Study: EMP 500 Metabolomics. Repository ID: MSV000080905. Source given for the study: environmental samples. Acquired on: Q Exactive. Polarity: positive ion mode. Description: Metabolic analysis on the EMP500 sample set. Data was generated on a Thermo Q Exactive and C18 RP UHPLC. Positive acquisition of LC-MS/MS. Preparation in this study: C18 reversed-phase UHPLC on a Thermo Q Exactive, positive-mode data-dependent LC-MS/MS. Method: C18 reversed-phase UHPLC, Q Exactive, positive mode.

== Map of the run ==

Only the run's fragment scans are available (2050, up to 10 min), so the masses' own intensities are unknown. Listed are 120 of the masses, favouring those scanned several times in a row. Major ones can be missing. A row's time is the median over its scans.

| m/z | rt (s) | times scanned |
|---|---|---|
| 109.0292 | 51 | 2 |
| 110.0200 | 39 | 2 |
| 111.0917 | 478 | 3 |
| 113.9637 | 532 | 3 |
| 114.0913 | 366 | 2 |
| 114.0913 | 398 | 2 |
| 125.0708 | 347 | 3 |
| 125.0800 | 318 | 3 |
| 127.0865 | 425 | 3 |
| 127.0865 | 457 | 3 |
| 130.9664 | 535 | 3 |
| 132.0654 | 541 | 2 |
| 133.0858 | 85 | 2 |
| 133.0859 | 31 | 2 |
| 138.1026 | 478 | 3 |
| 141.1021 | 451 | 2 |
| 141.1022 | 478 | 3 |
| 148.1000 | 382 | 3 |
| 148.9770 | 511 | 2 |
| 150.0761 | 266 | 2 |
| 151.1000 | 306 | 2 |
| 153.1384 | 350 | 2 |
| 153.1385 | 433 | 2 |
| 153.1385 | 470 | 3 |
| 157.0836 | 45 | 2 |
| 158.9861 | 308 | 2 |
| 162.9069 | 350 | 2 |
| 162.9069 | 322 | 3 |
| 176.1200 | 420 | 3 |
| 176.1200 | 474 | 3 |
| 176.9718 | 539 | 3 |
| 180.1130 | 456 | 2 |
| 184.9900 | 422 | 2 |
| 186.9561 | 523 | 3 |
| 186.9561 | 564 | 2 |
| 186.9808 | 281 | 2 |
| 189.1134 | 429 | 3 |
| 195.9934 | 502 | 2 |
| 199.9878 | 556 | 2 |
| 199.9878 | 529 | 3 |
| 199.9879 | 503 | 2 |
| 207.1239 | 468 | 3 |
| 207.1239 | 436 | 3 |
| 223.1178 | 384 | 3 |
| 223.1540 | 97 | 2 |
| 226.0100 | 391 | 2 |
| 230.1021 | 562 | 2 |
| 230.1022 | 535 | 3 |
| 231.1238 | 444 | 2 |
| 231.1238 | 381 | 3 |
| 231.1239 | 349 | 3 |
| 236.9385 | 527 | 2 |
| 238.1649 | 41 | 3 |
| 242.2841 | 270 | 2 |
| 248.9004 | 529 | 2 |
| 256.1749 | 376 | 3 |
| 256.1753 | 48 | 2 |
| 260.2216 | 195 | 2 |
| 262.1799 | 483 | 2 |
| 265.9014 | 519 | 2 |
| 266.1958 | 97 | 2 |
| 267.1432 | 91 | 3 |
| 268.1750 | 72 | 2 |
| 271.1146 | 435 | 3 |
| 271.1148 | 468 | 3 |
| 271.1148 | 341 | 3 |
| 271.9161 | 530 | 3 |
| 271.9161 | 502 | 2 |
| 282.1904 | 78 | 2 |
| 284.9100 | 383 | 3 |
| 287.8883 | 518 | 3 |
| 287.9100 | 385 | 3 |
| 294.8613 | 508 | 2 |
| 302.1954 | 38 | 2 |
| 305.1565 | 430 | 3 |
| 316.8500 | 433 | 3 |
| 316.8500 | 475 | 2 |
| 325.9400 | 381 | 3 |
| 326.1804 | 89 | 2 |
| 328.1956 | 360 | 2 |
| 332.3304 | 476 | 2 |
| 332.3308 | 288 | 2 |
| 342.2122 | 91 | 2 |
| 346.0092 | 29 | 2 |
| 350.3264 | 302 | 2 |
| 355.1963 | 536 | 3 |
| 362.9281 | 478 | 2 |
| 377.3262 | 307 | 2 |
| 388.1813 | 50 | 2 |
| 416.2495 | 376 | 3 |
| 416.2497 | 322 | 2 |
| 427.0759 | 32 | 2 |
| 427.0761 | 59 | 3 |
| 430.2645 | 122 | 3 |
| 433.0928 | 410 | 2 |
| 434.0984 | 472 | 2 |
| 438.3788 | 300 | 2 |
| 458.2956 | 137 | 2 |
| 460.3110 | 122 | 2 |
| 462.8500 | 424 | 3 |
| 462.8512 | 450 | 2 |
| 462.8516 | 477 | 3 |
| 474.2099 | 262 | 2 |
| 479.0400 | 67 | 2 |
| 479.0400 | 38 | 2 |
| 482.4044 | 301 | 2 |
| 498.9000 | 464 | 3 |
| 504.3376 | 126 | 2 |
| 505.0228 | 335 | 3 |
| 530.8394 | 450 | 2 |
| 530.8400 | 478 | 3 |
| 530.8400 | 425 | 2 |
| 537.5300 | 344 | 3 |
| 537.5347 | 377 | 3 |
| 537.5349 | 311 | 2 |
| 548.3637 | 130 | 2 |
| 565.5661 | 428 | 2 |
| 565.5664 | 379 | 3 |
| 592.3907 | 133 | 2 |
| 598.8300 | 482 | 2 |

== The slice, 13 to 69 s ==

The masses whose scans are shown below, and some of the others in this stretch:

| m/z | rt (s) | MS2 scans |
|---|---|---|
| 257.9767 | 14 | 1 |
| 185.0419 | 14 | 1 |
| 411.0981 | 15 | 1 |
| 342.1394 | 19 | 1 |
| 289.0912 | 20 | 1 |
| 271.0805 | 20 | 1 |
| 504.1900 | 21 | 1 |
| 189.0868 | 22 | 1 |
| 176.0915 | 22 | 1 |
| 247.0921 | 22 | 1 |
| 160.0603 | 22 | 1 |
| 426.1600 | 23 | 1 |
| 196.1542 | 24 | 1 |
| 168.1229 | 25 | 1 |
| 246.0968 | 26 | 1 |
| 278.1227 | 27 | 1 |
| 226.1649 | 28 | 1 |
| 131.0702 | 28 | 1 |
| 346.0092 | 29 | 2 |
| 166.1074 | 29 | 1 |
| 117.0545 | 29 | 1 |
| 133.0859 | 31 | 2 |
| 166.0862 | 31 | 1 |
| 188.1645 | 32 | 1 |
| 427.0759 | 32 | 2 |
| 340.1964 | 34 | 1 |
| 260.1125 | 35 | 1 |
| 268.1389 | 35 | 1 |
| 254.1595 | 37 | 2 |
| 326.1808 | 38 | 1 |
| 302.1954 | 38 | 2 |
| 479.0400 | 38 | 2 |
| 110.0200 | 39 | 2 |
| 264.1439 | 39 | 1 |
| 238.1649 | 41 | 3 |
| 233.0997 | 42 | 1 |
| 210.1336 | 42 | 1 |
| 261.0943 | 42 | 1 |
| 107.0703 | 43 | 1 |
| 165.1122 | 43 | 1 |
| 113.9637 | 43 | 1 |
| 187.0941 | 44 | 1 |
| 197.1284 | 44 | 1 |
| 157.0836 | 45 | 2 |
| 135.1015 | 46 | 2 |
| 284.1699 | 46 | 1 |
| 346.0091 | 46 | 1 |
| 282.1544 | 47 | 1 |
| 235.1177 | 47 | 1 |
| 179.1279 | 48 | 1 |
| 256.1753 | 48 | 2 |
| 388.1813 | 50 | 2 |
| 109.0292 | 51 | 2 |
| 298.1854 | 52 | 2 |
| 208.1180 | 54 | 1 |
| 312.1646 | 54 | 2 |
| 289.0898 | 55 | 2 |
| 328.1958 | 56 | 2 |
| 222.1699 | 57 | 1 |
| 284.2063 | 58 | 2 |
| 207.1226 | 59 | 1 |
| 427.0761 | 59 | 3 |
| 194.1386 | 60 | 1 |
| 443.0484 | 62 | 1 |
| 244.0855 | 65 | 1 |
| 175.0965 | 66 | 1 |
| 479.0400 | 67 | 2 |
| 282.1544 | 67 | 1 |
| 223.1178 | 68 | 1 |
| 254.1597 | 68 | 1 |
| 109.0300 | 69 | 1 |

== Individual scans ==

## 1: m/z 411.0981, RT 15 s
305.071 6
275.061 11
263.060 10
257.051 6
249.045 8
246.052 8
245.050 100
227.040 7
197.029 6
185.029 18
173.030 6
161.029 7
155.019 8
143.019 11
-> Ranked ion formulas (unconfirmed): C15H24ClN2O7S+ 0.11. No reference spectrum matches.

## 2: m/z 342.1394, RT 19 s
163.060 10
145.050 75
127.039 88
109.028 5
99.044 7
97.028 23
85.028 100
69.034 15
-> Likely formula C12H20O10 ([M+NH4]+, ion C12H24NO10+). Confidence 1.00.
Possible structures for C12H20O10 [M+NH4]+ (probability): bis-fructose 2',1:2,1'-dianhydride, OCC1OC2(COC3(CO2)OC(CO)C(O)C3O)C(O)C1O 0.11; OCC1OC(O)C(O)C(O)C1OC1OC2COC(C2O)C1O 0.10; OCC1OC2OCC3(OCC(O)C(O)C3O)OC2C(O)C1O 0.10; OCC1OC2OC3C(OC(CO)C(O)C3O)OC2C(O)C1O 0.10; OCC1OC2OCC3(OC(CO)C(O)C3O)OC2C(O)C1O 0.09; not listed 0.50
Peak formulas, by exact mass: 163.060 = C6H11O5+; 145.050 = C6H9O4+; 127.039 = C6H7O3+; 109.028 = C6H5O2+; 99.044 = C5H7O2+; 97.028 = C5H5O2+; 85.028 = C4H5O2+; 69.034 = C4H5O+

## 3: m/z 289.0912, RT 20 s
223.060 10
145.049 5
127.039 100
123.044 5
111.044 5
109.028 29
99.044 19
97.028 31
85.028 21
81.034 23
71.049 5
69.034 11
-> Elutes with scan 2, and the two masses fit one molecule, C12H20O10, as [M+NH4]+ there and [M+H-2H2O]+ here. The ion is then C12H17O8+.
Peak formulas, by exact mass: 223.060 = C11H11O5+; 145.049 = C6H9O4+; 127.039 = C6H7O3+; 123.044 = C7H7O2+; 111.044 = C6H7O2+; 109.028 = C6H5O2+; 99.044 = C5H7O2+; 97.028 = C5H5O2+; 85.028 = C4H5O2+; 81.034 = C5H5O+; 71.049 = C4H7O+; 69.034 = C4H5O+

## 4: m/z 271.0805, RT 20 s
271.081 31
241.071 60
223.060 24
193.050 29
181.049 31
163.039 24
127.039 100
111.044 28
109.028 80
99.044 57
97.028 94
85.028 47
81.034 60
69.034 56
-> Composition C12H15O7+; not identified further. Confidence 0.99.
Peak formulas, by exact mass: 271.081 = C12H15O7+ (precursor); 241.071 = C11H13O6+ (loss of CH2O); 223.060 = C11H11O5+ (loss of CH4O2); 193.050 = C10H9O4+ (loss of C2H6O3); 181.049 = C9H9O4+ (loss of C3H6O3); 163.039 = C9H7O3+; 127.039 = C6H7O3+; 111.044 = C6H7O2+; 109.028 = C6H5O2+; 99.044 = C5H7O2+; 97.028 = C5H5O2+; 85.028 = C4H5O2+; 81.034 = C5H5O+; 69.034 = C4H5O+

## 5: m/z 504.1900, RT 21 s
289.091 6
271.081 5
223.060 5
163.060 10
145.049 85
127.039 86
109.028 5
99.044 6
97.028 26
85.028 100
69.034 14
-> Likely formula C18H30O15 ([M+NH4]+, ion C18H34NO15+). Confidence 0.99. Likely class: Organooxygen compounds.
Peak formulas, by exact mass: 271.081 = C12H15O7+; 223.060 = C11H11O5+; 163.060 = C6H11O5+; 145.049 = C6H9O4+; 127.039 = C6H7O3+; 109.028 = C6H5O2+; 99.044 = C5H7O2+; 97.028 = C5H5O2+; 85.028 = C4H5O2+; 69.034 = C4H5O+

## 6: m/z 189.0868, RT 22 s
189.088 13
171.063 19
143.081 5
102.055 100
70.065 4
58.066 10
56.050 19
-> Composition C7H13N2O4+; not identified further. Confidence 1.00. Likely class: Carboxylic acids and derivatives. Possibly formed in the source.
Peak formulas, by exact mass: 189.088 = C7H13N2O4+ (precursor); 143.081 = C6H11N2O2+ (loss of CH2O2); 102.055 = C4H8NO2+ (loss of C3H5NO2); 70.065 = C4H8N+; 58.066 = C3H8N+; 56.050 = C3H6N+

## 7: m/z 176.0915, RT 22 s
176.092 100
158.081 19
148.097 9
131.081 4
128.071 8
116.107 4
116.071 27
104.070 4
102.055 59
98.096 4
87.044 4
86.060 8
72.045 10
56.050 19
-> Level 3: related to the [M+H]+ ion of a known compound, CC(NC(C)C(O)O)C(=O)O, with +C (+12.0000 Da). Likely C7H13NO4, observed as [M+H]+. Treat the relationship as a lead only.
Peak formulas, by exact mass: 176.092 = C7H14NO4+ (precursor); 158.081 = C7H12NO3+ (loss of H2O); 128.071 = C6H10NO2+ (loss of CH4O2); 116.071 = C5H10NO2+ (loss of C2H4O2); 104.070 = C4H10NO2+ (loss of C3H4O2); 102.055 = C4H8NO2+ (loss of C3H6O2); 86.060 = C4H8NO+ (loss of C3H6O3); 56.050 = C3H6N+

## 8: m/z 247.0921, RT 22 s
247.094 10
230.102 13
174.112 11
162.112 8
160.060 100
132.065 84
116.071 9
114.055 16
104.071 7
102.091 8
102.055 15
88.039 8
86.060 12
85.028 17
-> Composition C9H15N2O6+; not identified further. Confidence 1.00. Likely class: Carboxylic acids and derivatives.
Possible structures (probability): O=C(O)CN(CO)CCN(CC(=O)O)CC(=O)O as [M+H-H2O]+ 0.17; C=[N+](CCN(CC(=O)O)CC(=O)O)CC(=O)O as [M]+ 0.06; not listed 0.77
Peak formulas, by exact mass: 247.094 = C9H15N2O6+ (precursor); 160.060 = C6H10NO4+ (loss of C3H5NO2); 132.065 = C5H10NO3+; 116.071 = C5H10NO2+; 114.055 = C5H8NO2+; 104.071 = C4H10NO2+; 102.091 = C5H12NO+; 102.055 = C4H8NO2+; 88.039 = C3H6NO2+; 86.060 = C4H8NO+; 85.028 = C4H5O2+

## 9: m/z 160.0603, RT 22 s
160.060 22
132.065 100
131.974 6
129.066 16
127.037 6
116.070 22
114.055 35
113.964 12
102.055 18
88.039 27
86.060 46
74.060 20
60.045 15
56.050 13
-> Composition C6H10NO4+; not identified further. Possibly formed in the source. Confidence 0.98.
Peak formulas, by exact mass: 160.060 = C6H10NO4+ (precursor); 132.065 = C5H10NO3+ (loss of CO); 116.070 = C5H10NO2+ (loss of CO2); 114.055 = C5H8NO2+ (loss of CH2O2); 102.055 = C4H8NO2+ (loss of C2H2O2); 88.039 = C3H6NO2+ (loss of C3H4O2); 86.060 = C4H8NO+ (loss of C2H2O3); 74.060 = C3H8NO+ (loss of C3H2O3); 60.045 = C2H6NO+; 56.050 = C3H6N+

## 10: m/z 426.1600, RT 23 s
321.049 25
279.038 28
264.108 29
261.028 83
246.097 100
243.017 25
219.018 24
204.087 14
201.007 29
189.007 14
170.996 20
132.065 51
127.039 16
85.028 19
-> Losses from the precursor: C6H10O5 to 264.108, C6H12O6 to 246.097. By mass alone: 132.065 C5H10NO3+, 127.039 C6H7O3+, 85.028 C4H5O2+. No confident formula. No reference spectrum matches.

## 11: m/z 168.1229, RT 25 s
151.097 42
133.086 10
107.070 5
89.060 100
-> Likely formula C6H14O4 ([M+NH4]+, ion C6H18NO4+). Confidence 0.96. Likely class: Organooxygen compounds.
Possible structures for C6H14O4 [M+NH4]+ (probability): Triethylene glycol, OCCOCCOCCO 0.54; not listed 0.46
Peak formulas, by exact mass: 151.097 = C6H15O4+ (loss of NH3); 107.070 = C4H11O3+ (loss of C2H7NO); 89.060 = C4H9O2+

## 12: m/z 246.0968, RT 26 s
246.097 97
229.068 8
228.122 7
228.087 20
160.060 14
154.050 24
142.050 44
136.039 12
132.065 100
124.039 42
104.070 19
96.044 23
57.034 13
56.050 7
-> Composition C10H16NO6+; not identified further. Confidence 0.99.
Peak formulas, by exact mass: 246.097 = C10H16NO6+ (precursor); 228.087 = C10H14NO5+ (loss of H2O); 160.060 = C6H10NO4+ (loss of C4H6O2); 154.050 = C7H8NO3+ (loss of C3H8O3); 142.050 = C6H8NO3+; 136.039 = C7H6NO2+; 132.065 = C5H10NO3+; 124.039 = C6H6NO2+; 104.070 = C4H10NO2+; 96.044 = C5H6NO+; 57.034 = C3H5O+; 56.050 = C3H6N+

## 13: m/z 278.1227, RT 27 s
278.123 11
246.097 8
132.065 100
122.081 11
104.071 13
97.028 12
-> Composition C11H20NO7+; not identified further. Confidence 0.99.
Peak formulas, by exact mass: 278.123 = C11H20NO7+ (precursor); 246.097 = C10H16NO6+ (loss of CH4O); 132.065 = C5H10NO3+; 122.081 = C4H12NO3+; 104.071 = C4H10NO2+; 97.028 = C5H5O2+

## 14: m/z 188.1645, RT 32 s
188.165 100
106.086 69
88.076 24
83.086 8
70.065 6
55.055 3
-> Likely formula C10H21NO2 ([M+H]+, ion C10H22NO2+). Confidence 0.99. Likely class: Organonitrogen compounds.
Possible structures for C10H21NO2 [M+H]+ (probability): Cyclohexyldiethanolamine, OCCN(CCO)C1CCCCC1 0.39; not listed 0.61
Peak formulas, by exact mass: 188.165 = C10H22NO2+ (precursor); 106.086 = C4H12NO2+ (loss of C6H10); 88.076 = C4H10NO+; 83.086 = C6H11+; 70.065 = C4H8N+; 55.055 = C4H7+

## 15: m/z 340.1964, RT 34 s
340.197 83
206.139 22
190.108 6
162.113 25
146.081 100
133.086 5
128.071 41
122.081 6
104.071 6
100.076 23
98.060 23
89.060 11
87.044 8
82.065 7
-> Composition C14H30NO8+; not identified further. Confidence 0.97.
Peak formulas, by exact mass: 340.197 = C14H30NO8+ (precursor); 206.139 = C9H20NO4+; 190.108 = C8H16NO4+; 162.113 = C7H16NO3+; 146.081 = C6H12NO3+; 128.071 = C6H10NO2+; 122.081 = C4H12NO3+; 104.071 = C4H10NO2+; 100.076 = C5H10NO+; 98.060 = C5H8NO+; 89.060 = C4H9O2+; 87.044 = C4H7O2+; 82.065 = C5H8N+

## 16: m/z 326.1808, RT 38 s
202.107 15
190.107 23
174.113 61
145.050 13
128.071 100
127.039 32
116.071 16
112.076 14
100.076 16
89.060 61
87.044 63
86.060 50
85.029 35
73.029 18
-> Likely formula C13H27NO8 ([M+H]+, ion C13H28NO8+). Confidence 0.79.
Peak formulas, by exact mass: 190.107 = C8H16NO4+; 174.113 = C8H16NO3+; 145.050 = C6H9O4+; 128.071 = C6H10NO2+; 127.039 = C6H7O3+; 116.071 = C5H10NO2+; 112.076 = C6H10NO+; 100.076 = C5H10NO+; 89.060 = C4H9O2+; 87.044 = C4H7O2+; 86.060 = C4H8NO+; 85.029 = C4H5O2+; 73.029 = C3H5O2+

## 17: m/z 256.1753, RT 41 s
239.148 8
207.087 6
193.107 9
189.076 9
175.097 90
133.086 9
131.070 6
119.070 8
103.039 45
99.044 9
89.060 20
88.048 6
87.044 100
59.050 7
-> Likely formula C10H22O6 ([M+NH4]+, ion C10H26NO6+). Confidence 0.94.
Peak formulas, by exact mass: 239.148 = C10H23O6+ (loss of NH3); 193.107 = C8H17O5+; 175.097 = C8H15O4+; 131.070 = C6H11O3+; 119.070 = C5H11O3+; 103.039 = C4H7O3+; 99.044 = C5H7O2+; 89.060 = C4H9O2+; 87.044 = C4H7O2+; 59.050 = C3H7O+

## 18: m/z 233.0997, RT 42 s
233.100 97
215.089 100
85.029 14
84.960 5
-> Likely formula C8H18O6 ([M+Na]+, ion C8H18NaO6+). Confidence 0.97.
Peak formulas, by exact mass: 233.100 = C8H18NaO6+ (precursor); 215.089 = C8H16NaO5+ (loss of H2O); 85.029 = C4H5O2+

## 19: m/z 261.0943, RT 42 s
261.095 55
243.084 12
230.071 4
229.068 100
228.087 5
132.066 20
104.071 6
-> Likely formula C9H18O7 ([M+Na]+, ion C9H18NaO7+). Confidence 0.98.
Peak formulas, by exact mass: 261.095 = C9H18NaO7+ (precursor); 243.084 = C9H16NaO6+ (loss of H2O); 229.068 = C8H14NaO6+ (loss of CH4O)

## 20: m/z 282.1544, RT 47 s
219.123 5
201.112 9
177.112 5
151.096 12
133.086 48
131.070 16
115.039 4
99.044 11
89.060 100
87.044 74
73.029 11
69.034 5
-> Likely formula C11H20O7 ([M+NH4]+, ion C11H24NO7+). Confidence 0.90.
Possible structures for C11H20O7 [M+NH4]+ (probability): C=C(OCCOCCOCCOCCO)C(=O)O 0.16; OCCOCCOCCOCCOC1OC2OC12 0.03; CC(=O)C(=O)OCCOCCOCCOCCO (in silico) 0.03; not listed 0.78
Peak formulas, by exact mass: 219.123 = C10H19O5+ (loss of CH5NO2); 201.112 = C10H17O4+; 177.112 = C8H17O4+; 151.096 = C6H15O4+; 131.070 = C6H11O3+; 115.039 = C5H7O3+; 99.044 = C5H7O2+; 89.060 = C4H9O2+; 87.044 = C4H7O2+; 73.029 = C3H5O2+; 69.034 = C4H5O+

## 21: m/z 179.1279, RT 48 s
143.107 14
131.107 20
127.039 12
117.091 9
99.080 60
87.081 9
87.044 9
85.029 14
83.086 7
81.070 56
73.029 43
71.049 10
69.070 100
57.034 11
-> Composition C8H19O4+; not identified further. Confidence 1.00.
Peak formulas, by exact mass: 143.107 = C8H15O2+ (loss of 2 H2O); 131.107 = C7H15O2+ (loss of CH4O2); 117.091 = C6H13O2+ (loss of C2H6O2); 99.080 = C6H11O+; 87.081 = C5H11O+ (loss of C3H8O3); 87.044 = C4H7O2+; 85.029 = C4H5O2+; 83.086 = C6H11+; 81.070 = C6H9+; 73.029 = C3H5O2+; 71.049 = C4H7O+; 69.070 = C5H9+; 57.034 = C3H5O+

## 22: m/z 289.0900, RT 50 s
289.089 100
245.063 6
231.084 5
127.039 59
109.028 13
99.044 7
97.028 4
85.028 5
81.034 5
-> Formula C12H16O8, ion [M+H]+. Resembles 2-methyl-3-[(2S,3R,4S,5S,6R)-3,4,5-trihydroxy-6-(hydroxymethyl)oxan-2-yl]oxypyran-4-one (Cc1occc(=O)c1OC1OC(CO)C(O)C(O)C1O) but not peak for peak; possibly an isomer.
Peak formulas, by exact mass: 289.089 = C12H17O8+ (precursor); 127.039 = C6H7O3+; 109.028 = C6H5O2+; 97.028 = C5H5O2+; 85.028 = C4H5O2+; 81.034 = C5H5O+

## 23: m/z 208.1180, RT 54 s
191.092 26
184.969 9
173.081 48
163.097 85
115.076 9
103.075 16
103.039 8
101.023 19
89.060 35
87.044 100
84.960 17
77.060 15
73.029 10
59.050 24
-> Composition C8H18NO5+; not identified further. Confidence 0.99.
Peak formulas, by exact mass: 191.092 = C8H15O5+ (loss of NH3); 173.081 = C8H13O4+ (loss of H2O + NH3); 163.097 = C7H15O4+ (loss of CH3NO); 115.076 = C6H11O2+ (loss of C2H7NO3); 103.075 = C5H11O2+; 103.039 = C4H7O3+; 101.023 = C4H5O3+; 89.060 = C4H9O2+; 87.044 = C4H7O2+; 77.060 = C3H9O2+; 73.029 = C3H5O2+; 59.050 = C3H7O+

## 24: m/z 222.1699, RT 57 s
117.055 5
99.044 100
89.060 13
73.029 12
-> Likely formula C10H20O4 ([M+NH4]+, ion C10H24NO4+). Confidence 0.94.
Peak formulas, by exact mass: 117.055 = C5H9O3+; 99.044 = C5H7O2+; 89.060 = C4H9O2+; 73.029 = C3H5O2+

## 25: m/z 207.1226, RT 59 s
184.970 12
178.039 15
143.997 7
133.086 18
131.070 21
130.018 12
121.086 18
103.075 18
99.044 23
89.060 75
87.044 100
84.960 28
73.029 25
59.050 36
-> Composition C9H19O5+; not identified further. Confidence 1.00.
Peak formulas, by exact mass: 131.070 = C6H11O3+ (loss of C3H8O2); 121.086 = C5H13O3+ (loss of C4H6O2); 103.075 = C5H11O2+; 99.044 = C5H7O2+; 89.060 = C4H9O2+; 87.044 = C4H7O2+; 73.029 = C3H5O2+; 59.050 = C3H7O+

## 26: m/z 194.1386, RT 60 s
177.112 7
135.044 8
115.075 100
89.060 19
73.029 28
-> Composition C8H20NO4+; not identified further. Confidence 1.00.
Peak formulas, by exact mass: 177.112 = C8H17O4+ (loss of NH3); 115.075 = C6H11O2+; 89.060 = C4H9O2+; 73.029 = C3H5O2+

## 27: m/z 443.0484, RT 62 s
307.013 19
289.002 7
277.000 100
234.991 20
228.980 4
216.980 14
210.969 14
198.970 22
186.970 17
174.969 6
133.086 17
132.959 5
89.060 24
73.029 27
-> By mass alone: 89.060 C4H9O2+, 73.029 C3H5O2+. Possible markers: 89.060 (polyethylene glycol unit). No confident formula. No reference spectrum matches.

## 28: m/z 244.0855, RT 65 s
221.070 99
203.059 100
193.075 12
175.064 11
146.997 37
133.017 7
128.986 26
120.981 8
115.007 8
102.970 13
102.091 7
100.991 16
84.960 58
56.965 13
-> Probably not a sample metabolite as such: calcium adduct ion, CaC9H18NO4+. Confidence 0.80.

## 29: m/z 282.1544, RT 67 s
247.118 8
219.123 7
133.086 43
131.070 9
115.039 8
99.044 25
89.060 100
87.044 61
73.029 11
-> Likely formula C11H20O7 ([M+NH4]+, ion C11H24NO7+). Confidence 0.90.
Possible structures for C11H20O7 [M+NH4]+ (probability): C=C(OCCOCCOCCOCCO)C(=O)O 0.16; OCCOCCOCCOCCOC1OC2OC12 0.03; CC(=O)C(=O)OCCOCCOCCOCCO (in silico) 0.03; not listed 0.78
Peak formulas, by exact mass: 247.118 = C11H19O6+ (loss of H2O + NH3); 219.123 = C10H19O5+ (loss of CH5NO2); 131.070 = C6H11O3+; 115.039 = C5H7O3+; 99.044 = C5H7O2+; 89.060 = C4H9O2+; 87.044 = C4H7O2+; 73.029 = C3H5O2+

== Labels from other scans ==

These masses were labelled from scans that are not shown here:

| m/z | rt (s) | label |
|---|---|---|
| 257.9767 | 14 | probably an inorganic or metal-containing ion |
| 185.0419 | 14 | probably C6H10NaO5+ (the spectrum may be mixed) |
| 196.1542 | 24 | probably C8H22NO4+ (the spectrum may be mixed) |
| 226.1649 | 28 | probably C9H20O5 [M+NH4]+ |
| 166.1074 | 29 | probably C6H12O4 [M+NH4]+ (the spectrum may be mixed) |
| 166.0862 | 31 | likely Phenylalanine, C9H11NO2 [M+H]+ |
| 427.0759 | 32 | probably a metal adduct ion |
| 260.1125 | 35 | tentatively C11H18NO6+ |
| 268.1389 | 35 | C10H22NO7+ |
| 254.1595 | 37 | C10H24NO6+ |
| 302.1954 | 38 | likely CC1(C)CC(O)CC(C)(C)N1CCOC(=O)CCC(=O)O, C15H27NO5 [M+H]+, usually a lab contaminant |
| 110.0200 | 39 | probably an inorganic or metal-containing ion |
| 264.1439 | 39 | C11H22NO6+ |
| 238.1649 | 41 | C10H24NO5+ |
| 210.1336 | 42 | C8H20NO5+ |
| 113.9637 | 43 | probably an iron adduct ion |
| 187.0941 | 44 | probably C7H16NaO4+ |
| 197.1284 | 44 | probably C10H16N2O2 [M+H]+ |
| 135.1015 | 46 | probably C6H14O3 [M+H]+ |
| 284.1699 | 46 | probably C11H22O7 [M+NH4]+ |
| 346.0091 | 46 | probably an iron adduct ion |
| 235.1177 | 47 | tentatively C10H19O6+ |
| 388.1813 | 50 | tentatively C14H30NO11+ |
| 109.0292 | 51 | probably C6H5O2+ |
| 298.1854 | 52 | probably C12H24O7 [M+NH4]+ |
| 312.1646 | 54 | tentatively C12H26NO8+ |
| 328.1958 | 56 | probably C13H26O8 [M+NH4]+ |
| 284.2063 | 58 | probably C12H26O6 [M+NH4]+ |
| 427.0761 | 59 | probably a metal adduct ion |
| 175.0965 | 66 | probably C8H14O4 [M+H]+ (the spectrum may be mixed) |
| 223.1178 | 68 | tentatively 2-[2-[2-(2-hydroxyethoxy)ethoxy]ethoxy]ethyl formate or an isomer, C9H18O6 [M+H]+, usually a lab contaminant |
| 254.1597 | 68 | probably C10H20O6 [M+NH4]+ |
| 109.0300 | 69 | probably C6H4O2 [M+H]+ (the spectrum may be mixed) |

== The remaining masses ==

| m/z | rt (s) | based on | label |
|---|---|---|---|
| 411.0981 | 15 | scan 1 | not assigned |
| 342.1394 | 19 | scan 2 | probably C12H20O10 [M+NH4]+ |
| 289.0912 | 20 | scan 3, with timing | probably [M+H-2H2O]+ of the molecule that gives 342.1394 (C12H20O10) |
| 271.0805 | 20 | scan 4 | C12H15O7+ |
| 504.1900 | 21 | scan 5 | probably C18H30O15 [M+NH4]+ |
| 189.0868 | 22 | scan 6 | C7H13N2O4+ |
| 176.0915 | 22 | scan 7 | probably C7H13NO4 [M+H]+ |
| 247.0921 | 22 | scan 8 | C9H15N2O6+ |
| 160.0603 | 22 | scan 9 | C6H10NO4+ |
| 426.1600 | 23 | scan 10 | not assigned |
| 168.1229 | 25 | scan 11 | probably C6H14O4 [M+NH4]+ |
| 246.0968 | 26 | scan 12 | C10H16NO6+ |
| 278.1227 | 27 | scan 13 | C11H20NO7+ |
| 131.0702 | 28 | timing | probably [M+H-H2O]+ of the molecule that gives 166.1074 (C6H12O4) |
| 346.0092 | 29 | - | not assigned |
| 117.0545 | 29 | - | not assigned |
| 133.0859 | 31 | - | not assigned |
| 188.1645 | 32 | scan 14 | probably C10H21NO2 [M+H]+ |
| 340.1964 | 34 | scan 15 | C14H30NO8+ |
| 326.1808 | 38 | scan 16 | probably C13H27NO8 [M+H]+ |
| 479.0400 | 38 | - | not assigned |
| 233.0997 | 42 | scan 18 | probably C8H18O6 [M+Na]+ |
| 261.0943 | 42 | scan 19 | probably C9H18O7 [M+Na]+ |
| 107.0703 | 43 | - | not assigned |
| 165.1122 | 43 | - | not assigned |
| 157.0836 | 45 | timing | probably [M+Na]+ of the molecule that gives 135.1015 (C6H14O3) |
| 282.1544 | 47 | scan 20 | probably C11H20O7 [M+NH4]+ |
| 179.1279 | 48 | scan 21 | C8H19O4+ |
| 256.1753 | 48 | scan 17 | probably C10H22O6 [M+NH4]+ |
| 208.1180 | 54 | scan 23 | C8H18NO5+ |
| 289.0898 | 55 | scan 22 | tentatively 2-methyl-3-[(2S,3R,4S,5S,6R)-3,4,5-trihydroxy-6-(hydroxymethyl)oxan-2-yl]oxypyran-4-one or an isomer, C12H16O8 [M+H]+ |
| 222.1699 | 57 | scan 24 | probably C10H20O4 [M+NH4]+ |
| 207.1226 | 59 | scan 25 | C9H19O5+ |
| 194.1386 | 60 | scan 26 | C8H20NO4+ |
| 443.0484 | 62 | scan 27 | not assigned |
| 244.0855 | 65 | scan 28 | probably a calcium adduct ion |
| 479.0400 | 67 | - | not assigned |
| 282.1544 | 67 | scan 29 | probably C11H20O7 [M+NH4]+ |

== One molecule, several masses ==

- At 19 s, 2 masses probably come from one molecule, C12H20O10: 342.1394 [M+NH4]+ and 289.0912 [M+H-2H2O]+.
- At 29 s, 2 masses probably come from one molecule, C6H12O4: 166.1074 [M+NH4]+ and 131.0702 [M+H-H2O]+.
- At 46 s, 2 masses probably come from one molecule, C6H14O3: 135.1015 [M+H]+ and 157.0836 [M+Na]+.